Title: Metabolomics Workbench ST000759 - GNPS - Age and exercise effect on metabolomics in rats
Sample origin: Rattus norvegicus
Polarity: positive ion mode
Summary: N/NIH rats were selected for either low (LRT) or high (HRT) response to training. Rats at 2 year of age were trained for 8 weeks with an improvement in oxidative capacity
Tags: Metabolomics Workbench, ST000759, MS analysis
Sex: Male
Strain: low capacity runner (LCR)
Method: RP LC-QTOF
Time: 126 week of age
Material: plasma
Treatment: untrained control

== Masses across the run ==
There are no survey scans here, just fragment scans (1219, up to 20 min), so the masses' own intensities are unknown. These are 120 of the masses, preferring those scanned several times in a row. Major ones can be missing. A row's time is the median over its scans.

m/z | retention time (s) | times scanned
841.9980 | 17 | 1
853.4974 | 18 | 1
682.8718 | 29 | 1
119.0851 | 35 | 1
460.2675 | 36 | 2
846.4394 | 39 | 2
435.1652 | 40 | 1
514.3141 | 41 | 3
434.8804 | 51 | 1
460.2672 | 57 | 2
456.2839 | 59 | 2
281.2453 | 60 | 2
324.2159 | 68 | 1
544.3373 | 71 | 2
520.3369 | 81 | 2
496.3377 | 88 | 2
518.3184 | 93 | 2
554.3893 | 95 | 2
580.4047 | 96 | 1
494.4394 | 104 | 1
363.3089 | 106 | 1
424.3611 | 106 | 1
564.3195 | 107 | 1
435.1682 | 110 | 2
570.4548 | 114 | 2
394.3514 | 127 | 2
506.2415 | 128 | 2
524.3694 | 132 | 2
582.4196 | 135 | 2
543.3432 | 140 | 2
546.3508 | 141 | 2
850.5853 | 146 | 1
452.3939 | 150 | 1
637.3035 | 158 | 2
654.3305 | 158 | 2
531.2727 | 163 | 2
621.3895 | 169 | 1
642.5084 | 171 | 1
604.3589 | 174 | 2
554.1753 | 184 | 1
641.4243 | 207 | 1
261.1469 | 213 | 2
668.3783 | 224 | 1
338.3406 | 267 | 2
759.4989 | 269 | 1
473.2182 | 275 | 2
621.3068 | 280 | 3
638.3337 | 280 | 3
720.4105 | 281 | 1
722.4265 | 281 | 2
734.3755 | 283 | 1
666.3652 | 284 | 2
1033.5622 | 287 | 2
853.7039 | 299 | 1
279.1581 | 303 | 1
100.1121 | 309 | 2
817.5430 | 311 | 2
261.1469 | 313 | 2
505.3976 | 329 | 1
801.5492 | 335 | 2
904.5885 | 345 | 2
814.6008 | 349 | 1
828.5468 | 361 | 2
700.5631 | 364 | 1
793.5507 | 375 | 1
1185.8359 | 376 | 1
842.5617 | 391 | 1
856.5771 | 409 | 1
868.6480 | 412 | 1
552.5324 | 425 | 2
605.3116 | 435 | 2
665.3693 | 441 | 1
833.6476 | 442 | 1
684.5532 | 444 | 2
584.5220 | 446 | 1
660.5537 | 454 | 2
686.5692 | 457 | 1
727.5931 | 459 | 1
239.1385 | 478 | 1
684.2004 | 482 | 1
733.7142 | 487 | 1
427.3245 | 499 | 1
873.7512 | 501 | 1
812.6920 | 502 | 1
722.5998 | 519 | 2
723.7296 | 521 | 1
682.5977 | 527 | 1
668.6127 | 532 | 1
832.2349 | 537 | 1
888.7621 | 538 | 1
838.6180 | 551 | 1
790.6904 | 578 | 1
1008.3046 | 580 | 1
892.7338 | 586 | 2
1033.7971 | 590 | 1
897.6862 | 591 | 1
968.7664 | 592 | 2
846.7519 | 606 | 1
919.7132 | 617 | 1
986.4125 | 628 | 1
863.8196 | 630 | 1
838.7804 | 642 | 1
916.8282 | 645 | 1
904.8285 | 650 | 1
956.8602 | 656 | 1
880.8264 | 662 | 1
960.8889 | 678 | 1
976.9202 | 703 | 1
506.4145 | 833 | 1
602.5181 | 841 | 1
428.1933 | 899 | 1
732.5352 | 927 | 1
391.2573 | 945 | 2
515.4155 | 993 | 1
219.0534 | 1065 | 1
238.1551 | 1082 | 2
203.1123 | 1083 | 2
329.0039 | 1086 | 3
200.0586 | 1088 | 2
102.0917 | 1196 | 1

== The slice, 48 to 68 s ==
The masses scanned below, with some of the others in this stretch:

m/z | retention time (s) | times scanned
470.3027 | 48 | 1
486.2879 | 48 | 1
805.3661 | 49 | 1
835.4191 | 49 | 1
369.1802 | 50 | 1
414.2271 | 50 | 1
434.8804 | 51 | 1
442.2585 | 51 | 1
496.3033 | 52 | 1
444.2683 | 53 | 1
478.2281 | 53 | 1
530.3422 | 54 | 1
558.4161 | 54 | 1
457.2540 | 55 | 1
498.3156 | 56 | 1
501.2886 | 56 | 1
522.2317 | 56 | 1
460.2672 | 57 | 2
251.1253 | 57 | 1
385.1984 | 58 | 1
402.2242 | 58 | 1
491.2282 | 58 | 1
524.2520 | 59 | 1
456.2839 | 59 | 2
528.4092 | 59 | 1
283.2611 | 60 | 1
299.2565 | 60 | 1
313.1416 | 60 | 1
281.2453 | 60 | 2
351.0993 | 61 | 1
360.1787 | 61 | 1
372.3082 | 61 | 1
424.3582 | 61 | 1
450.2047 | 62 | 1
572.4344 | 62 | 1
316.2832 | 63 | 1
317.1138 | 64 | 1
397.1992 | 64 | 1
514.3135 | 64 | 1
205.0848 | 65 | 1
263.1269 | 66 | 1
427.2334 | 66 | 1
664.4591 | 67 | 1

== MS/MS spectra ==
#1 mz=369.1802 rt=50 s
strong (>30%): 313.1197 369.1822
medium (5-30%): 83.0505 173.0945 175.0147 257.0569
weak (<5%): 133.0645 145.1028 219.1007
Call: Tentative composition C21H25N2O4+. Estimated probability 0.73.
Peak formulas, by exact mass: 257.0569 C13H9N2O4+; 313.1197 C17H17N2O4+ (loss of C4H8); 369.1822 precursor

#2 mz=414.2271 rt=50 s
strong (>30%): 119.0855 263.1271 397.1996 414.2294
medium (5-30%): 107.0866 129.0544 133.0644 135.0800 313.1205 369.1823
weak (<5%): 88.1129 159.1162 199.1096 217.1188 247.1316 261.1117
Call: Composition C24H32NO5+; not identified further. Estimated probability 0.99.
Peak formulas, by exact mass: 119.0855 C9H11+; 129.0544 C6H9O3+; 133.0644 C9H9O+; 135.0800 C9H11O+; 247.1316 C15H19O3+; 263.1271 C15H19O4+; 397.1996 C24H29O5+ (loss of NH3); 414.2294 precursor

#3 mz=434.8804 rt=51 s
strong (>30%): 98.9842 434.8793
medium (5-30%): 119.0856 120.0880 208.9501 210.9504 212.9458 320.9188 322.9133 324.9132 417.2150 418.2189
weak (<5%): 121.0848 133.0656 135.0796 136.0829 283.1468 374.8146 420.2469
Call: Likely inorganic or metal-containing ion. This scan alone may not settle the call. Estimated probability 0.74.

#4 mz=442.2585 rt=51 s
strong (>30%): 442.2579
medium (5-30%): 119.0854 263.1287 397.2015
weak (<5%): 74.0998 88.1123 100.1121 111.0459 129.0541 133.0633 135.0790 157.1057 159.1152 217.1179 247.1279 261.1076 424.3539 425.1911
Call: Tentative composition C26H36NO5+. Estimated probability 0.56.
Peak formulas, by exact mass: 88.1123 C5H14N+; 100.1121 C6H14N+; 119.0854 C9H11+; 263.1287 C15H19O4+; 397.2015 C24H29O5+ (loss of C2H7N); 442.2579 precursor

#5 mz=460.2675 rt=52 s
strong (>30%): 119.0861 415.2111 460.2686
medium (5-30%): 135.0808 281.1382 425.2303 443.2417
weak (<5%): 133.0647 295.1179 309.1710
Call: Tentative composition C26H38NO6+. Estimated probability 0.59.
Peak formulas, by exact mass: 119.0861 C9H11+; 133.0647 C9H9O+; 135.0808 C9H11O+; 281.1382 C15H21O5+; 309.1710 C17H25O5+; 415.2111 C24H31O6+ (loss of C2H7N); 425.2303 C26H33O5+ (loss of H2O + NH3); 443.2417 C26H35O6+ (loss of NH3); 460.2686 precursor

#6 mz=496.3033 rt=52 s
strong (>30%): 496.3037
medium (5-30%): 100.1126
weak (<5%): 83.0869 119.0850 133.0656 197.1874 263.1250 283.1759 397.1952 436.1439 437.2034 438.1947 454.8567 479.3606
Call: By mass alone: 119.0850 C9H11+, 100.1126 C6H14N+. No confident formula. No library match.

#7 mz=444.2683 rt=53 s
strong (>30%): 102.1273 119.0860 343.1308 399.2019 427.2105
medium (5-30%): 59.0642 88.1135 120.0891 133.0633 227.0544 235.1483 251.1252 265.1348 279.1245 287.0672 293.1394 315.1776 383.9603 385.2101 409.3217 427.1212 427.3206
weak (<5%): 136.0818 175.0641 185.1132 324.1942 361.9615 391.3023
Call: By mass alone: 119.0860 C9H11+, 102.1273 C6H16N+. No confident formula. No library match.

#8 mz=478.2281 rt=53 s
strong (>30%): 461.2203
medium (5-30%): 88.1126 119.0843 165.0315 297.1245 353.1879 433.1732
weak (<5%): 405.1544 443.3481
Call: Mass differences fit C2H7N to 433.1732. By mass alone: 88.1126 C5H14N+. No confident formula. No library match.

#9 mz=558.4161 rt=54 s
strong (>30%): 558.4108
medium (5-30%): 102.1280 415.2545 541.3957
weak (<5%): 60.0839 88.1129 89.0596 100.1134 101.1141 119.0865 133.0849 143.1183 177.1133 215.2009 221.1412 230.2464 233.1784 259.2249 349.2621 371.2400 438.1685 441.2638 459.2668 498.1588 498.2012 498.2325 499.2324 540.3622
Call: By mass alone: 143.1183 C7H15N2O+, 119.0865 C9H11+, 102.1280 C6H16N+, 89.0596 C4H9O2+, 88.1129 C5H14N+. No confident formula. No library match.

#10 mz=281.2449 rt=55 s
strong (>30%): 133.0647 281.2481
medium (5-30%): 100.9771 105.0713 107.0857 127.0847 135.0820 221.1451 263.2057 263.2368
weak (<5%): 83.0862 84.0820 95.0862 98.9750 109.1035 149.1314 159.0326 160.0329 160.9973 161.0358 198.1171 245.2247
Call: Composition C18H33O2+; not identified further. This scan alone may not settle the call.

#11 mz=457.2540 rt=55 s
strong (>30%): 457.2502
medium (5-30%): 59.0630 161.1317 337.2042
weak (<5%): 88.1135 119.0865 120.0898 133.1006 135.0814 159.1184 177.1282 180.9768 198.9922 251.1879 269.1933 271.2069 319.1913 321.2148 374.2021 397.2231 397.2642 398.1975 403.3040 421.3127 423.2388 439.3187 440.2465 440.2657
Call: By mass alone: 161.1317 C12H17+, 135.0814 C9H11O+, 133.1006 C10H13+, 119.0865 C9H11+. No confident formula. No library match.

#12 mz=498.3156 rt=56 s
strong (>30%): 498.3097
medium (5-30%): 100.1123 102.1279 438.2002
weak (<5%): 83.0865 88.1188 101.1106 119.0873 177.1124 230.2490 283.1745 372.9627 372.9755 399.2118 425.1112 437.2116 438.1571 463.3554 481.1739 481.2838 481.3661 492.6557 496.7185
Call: By mass alone: 102.1279 C6H16N+, 100.1123 C6H14N+. Tentative formulas, best first: C23H49NO8P+ 0.20. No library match.

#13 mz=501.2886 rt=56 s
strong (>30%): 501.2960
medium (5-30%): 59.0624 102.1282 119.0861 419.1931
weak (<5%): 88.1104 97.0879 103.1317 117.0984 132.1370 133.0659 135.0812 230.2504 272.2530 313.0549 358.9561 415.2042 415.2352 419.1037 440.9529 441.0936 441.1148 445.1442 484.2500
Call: By mass alone: 135.0812 C9H11O+, 119.0861 C9H11+, 102.1282 C6H16N+. No confident formula. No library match.

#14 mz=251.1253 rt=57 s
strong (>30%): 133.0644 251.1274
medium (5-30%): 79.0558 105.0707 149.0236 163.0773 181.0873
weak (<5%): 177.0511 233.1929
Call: Tentative composition C14H19O4+. The call may need more than this one scan. Estimated probability 0.57.
Peak formulas, by exact mass: 105.0707 C8H9+; 133.0644 C9H9O+; 149.0236 C8H5O3+; 251.1274 precursor

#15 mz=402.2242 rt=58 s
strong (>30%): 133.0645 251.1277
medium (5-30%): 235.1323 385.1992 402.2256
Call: Tentative composition C23H32NO5+. Estimated probability 0.67.
Peak formulas, by exact mass: 133.0645 C9H9O+; 235.1323 C14H19O3+; 251.1277 C14H19O4+; 385.1992 C23H29O5+ (loss of NH3); 402.2256 precursor

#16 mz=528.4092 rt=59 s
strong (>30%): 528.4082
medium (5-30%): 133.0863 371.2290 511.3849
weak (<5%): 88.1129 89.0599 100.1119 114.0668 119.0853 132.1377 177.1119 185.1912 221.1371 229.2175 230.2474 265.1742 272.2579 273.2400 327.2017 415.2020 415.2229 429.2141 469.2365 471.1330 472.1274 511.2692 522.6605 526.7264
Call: Tentatively CCCCCCCCCCOCCOCCOCCOCCOCCOCCOCCOCCO or a related isomer (C26H54O9, [M+NH4]+). Estimated probability 0.55.
Peak formulas, by exact mass: 89.0599 C4H9O2+; 119.0853 C9H11+; 133.0863 C6H13O3+; 177.1119 C8H17O4+; 221.1371 C10H21O5+; 229.2175 C14H29O2+; 230.2474 C14H32NO+; 272.2579 C16H34NO2+; 327.2017 C14H31O8+; 371.2290 C16H35O9+; 511.3849 C26H55O9+ (loss of NH3); 528.4082 precursor

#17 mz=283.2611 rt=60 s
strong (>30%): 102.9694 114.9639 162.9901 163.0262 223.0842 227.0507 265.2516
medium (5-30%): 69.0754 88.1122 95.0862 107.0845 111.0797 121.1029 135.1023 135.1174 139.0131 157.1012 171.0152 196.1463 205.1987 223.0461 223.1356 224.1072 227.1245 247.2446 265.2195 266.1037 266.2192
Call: Mass differences fit H2O to 265.2516. No confident formula. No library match.

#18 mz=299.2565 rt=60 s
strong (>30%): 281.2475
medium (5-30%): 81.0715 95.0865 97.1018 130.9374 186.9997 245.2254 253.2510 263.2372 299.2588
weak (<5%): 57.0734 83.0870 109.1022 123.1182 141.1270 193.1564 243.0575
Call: Likely formula C18H34O3 ([M+H]+, ion C18H35O3+). Estimated probability 0.97.
Candidates for C18H34O3 [M+H]+, with the chance of each: 10-Oxooctadecanoic acid, CCCCCCCCC(=O)CCCCCCCCC(=O)O 16%; FA 18:1+1O, CCCCCCCCC1OC1CCCCCCCC(=O)O 7%; 9-Oxooctadecanoic acid, CCCCCCCCCC(=O)CCCCCCCC(=O)O 4%; 8-oxo-octadecanoic acid, CCCCCCCCCCC(=O)CCCCCCC(=O)O 4%; other 69%
Peak formulas, by exact mass: 95.0865 C7H11+; 97.1018 C7H13+; 141.1270 C9H17O+; 245.2254 C18H29+ (loss of 3 H2O); 253.2510 C17H33O+ (loss of CH2O2); 263.2372 C18H31O+ (loss of 2 H2O); 281.2475 C18H33O2+ (loss of H2O); 299.2588 precursor

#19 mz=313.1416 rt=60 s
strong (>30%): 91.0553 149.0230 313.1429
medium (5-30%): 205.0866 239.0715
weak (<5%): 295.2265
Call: [M+H]+ of C19H20O4; probably Benzyl butyl phthalate, CCCCOC(=O)c1ccccc1C(=O)OCc1ccccc1 or a near isomer. Estimated probability 0.81. Likely class: Benzene and substituted derivatives.
Candidates for C19H20O4 [M+H]+, with the chance of each: Benzyl butyl phthalate, CCCCOC(=O)c1ccccc1C(=O)OCc1ccccc1 45%; other 55%
Peak formulas, by exact mass: 149.0230 C8H5O3+; 205.0866 C12H13O3+; 239.0715 C15H11O3+ (loss of C4H10O); 313.1429 precursor

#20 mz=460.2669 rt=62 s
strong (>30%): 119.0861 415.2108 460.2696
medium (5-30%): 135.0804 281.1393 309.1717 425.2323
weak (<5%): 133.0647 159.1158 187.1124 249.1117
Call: Tentative composition C26H38NO6+. Estimated probability 0.52.
Peak formulas, by exact mass: 119.0861 C9H11+; 133.0647 C9H9O+; 135.0804 C9H11O+; 159.1158 C12H15+; 187.1124 C13H15O+; 249.1117 C14H17O4+; 281.1393 C15H21O5+; 415.2108 C24H31O6+ (loss of C2H7N); 425.2323 C26H33O5+ (loss of H2O + NH3); 460.2696 precursor

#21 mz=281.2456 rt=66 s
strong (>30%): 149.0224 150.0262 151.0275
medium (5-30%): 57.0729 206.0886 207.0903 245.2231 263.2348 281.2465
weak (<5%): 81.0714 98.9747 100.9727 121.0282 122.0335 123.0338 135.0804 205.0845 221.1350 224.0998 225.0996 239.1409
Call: Composition C18H33O2+; not identified further. This scan alone may not settle the call. Much of the strong signal is not assigned to this ion.

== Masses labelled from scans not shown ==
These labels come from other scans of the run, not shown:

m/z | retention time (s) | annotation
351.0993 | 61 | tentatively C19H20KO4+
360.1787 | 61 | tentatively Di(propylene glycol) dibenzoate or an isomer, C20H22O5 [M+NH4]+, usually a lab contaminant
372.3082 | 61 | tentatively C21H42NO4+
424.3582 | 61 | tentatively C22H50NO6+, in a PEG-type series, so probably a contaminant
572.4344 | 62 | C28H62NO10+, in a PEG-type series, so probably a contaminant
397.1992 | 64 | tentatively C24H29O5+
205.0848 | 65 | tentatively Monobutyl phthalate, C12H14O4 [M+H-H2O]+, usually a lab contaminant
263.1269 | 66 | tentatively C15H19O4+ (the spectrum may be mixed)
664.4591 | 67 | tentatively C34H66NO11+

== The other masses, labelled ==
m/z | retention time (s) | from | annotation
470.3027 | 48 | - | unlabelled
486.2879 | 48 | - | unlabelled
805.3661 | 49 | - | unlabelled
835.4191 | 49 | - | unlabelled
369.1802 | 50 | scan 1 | tentatively C21H25N2O4+
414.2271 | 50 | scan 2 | C24H32NO5+
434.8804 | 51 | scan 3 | probably an inorganic or metal-containing ion
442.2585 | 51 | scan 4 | tentatively C26H36NO5+
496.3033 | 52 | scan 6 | unlabelled
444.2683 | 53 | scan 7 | unlabelled
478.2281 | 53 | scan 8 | unlabelled
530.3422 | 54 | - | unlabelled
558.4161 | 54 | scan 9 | unlabelled
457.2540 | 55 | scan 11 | unlabelled
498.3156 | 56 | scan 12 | unlabelled
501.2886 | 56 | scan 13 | unlabelled
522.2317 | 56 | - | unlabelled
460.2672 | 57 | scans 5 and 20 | tentatively C26H38NO6+
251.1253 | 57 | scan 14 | tentatively C14H19O4+
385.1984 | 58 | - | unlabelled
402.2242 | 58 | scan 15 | tentatively C23H32NO5+
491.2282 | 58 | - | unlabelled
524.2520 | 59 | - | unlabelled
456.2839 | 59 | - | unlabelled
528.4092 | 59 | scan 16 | tentatively CCCCCCCCCCOCCOCCOCCOCCOCCOCCOCCOCCO or an isomer, C26H54O9 [M+NH4]+, usually a lab contaminant
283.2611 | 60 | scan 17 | unlabelled
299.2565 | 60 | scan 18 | probably C18H34O3 [M+H]+
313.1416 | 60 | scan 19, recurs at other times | likely Benzyl butyl phthalate or an isomer, C19H20O4 [M+H]+, usually a lab contaminant (perhaps background, or a peak's tail)
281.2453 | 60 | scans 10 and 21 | probably C18H33O2+
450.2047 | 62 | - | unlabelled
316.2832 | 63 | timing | probably [M+NH4]+ of the molecule that gives 299.2565 (C18H34O3)
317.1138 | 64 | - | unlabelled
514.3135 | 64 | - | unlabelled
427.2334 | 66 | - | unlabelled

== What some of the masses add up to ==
- At 60 s, 2 masses probably come from one molecule, C18H34O3: 299.2565 [M+H]+ and 316.2832 [M+NH4]+.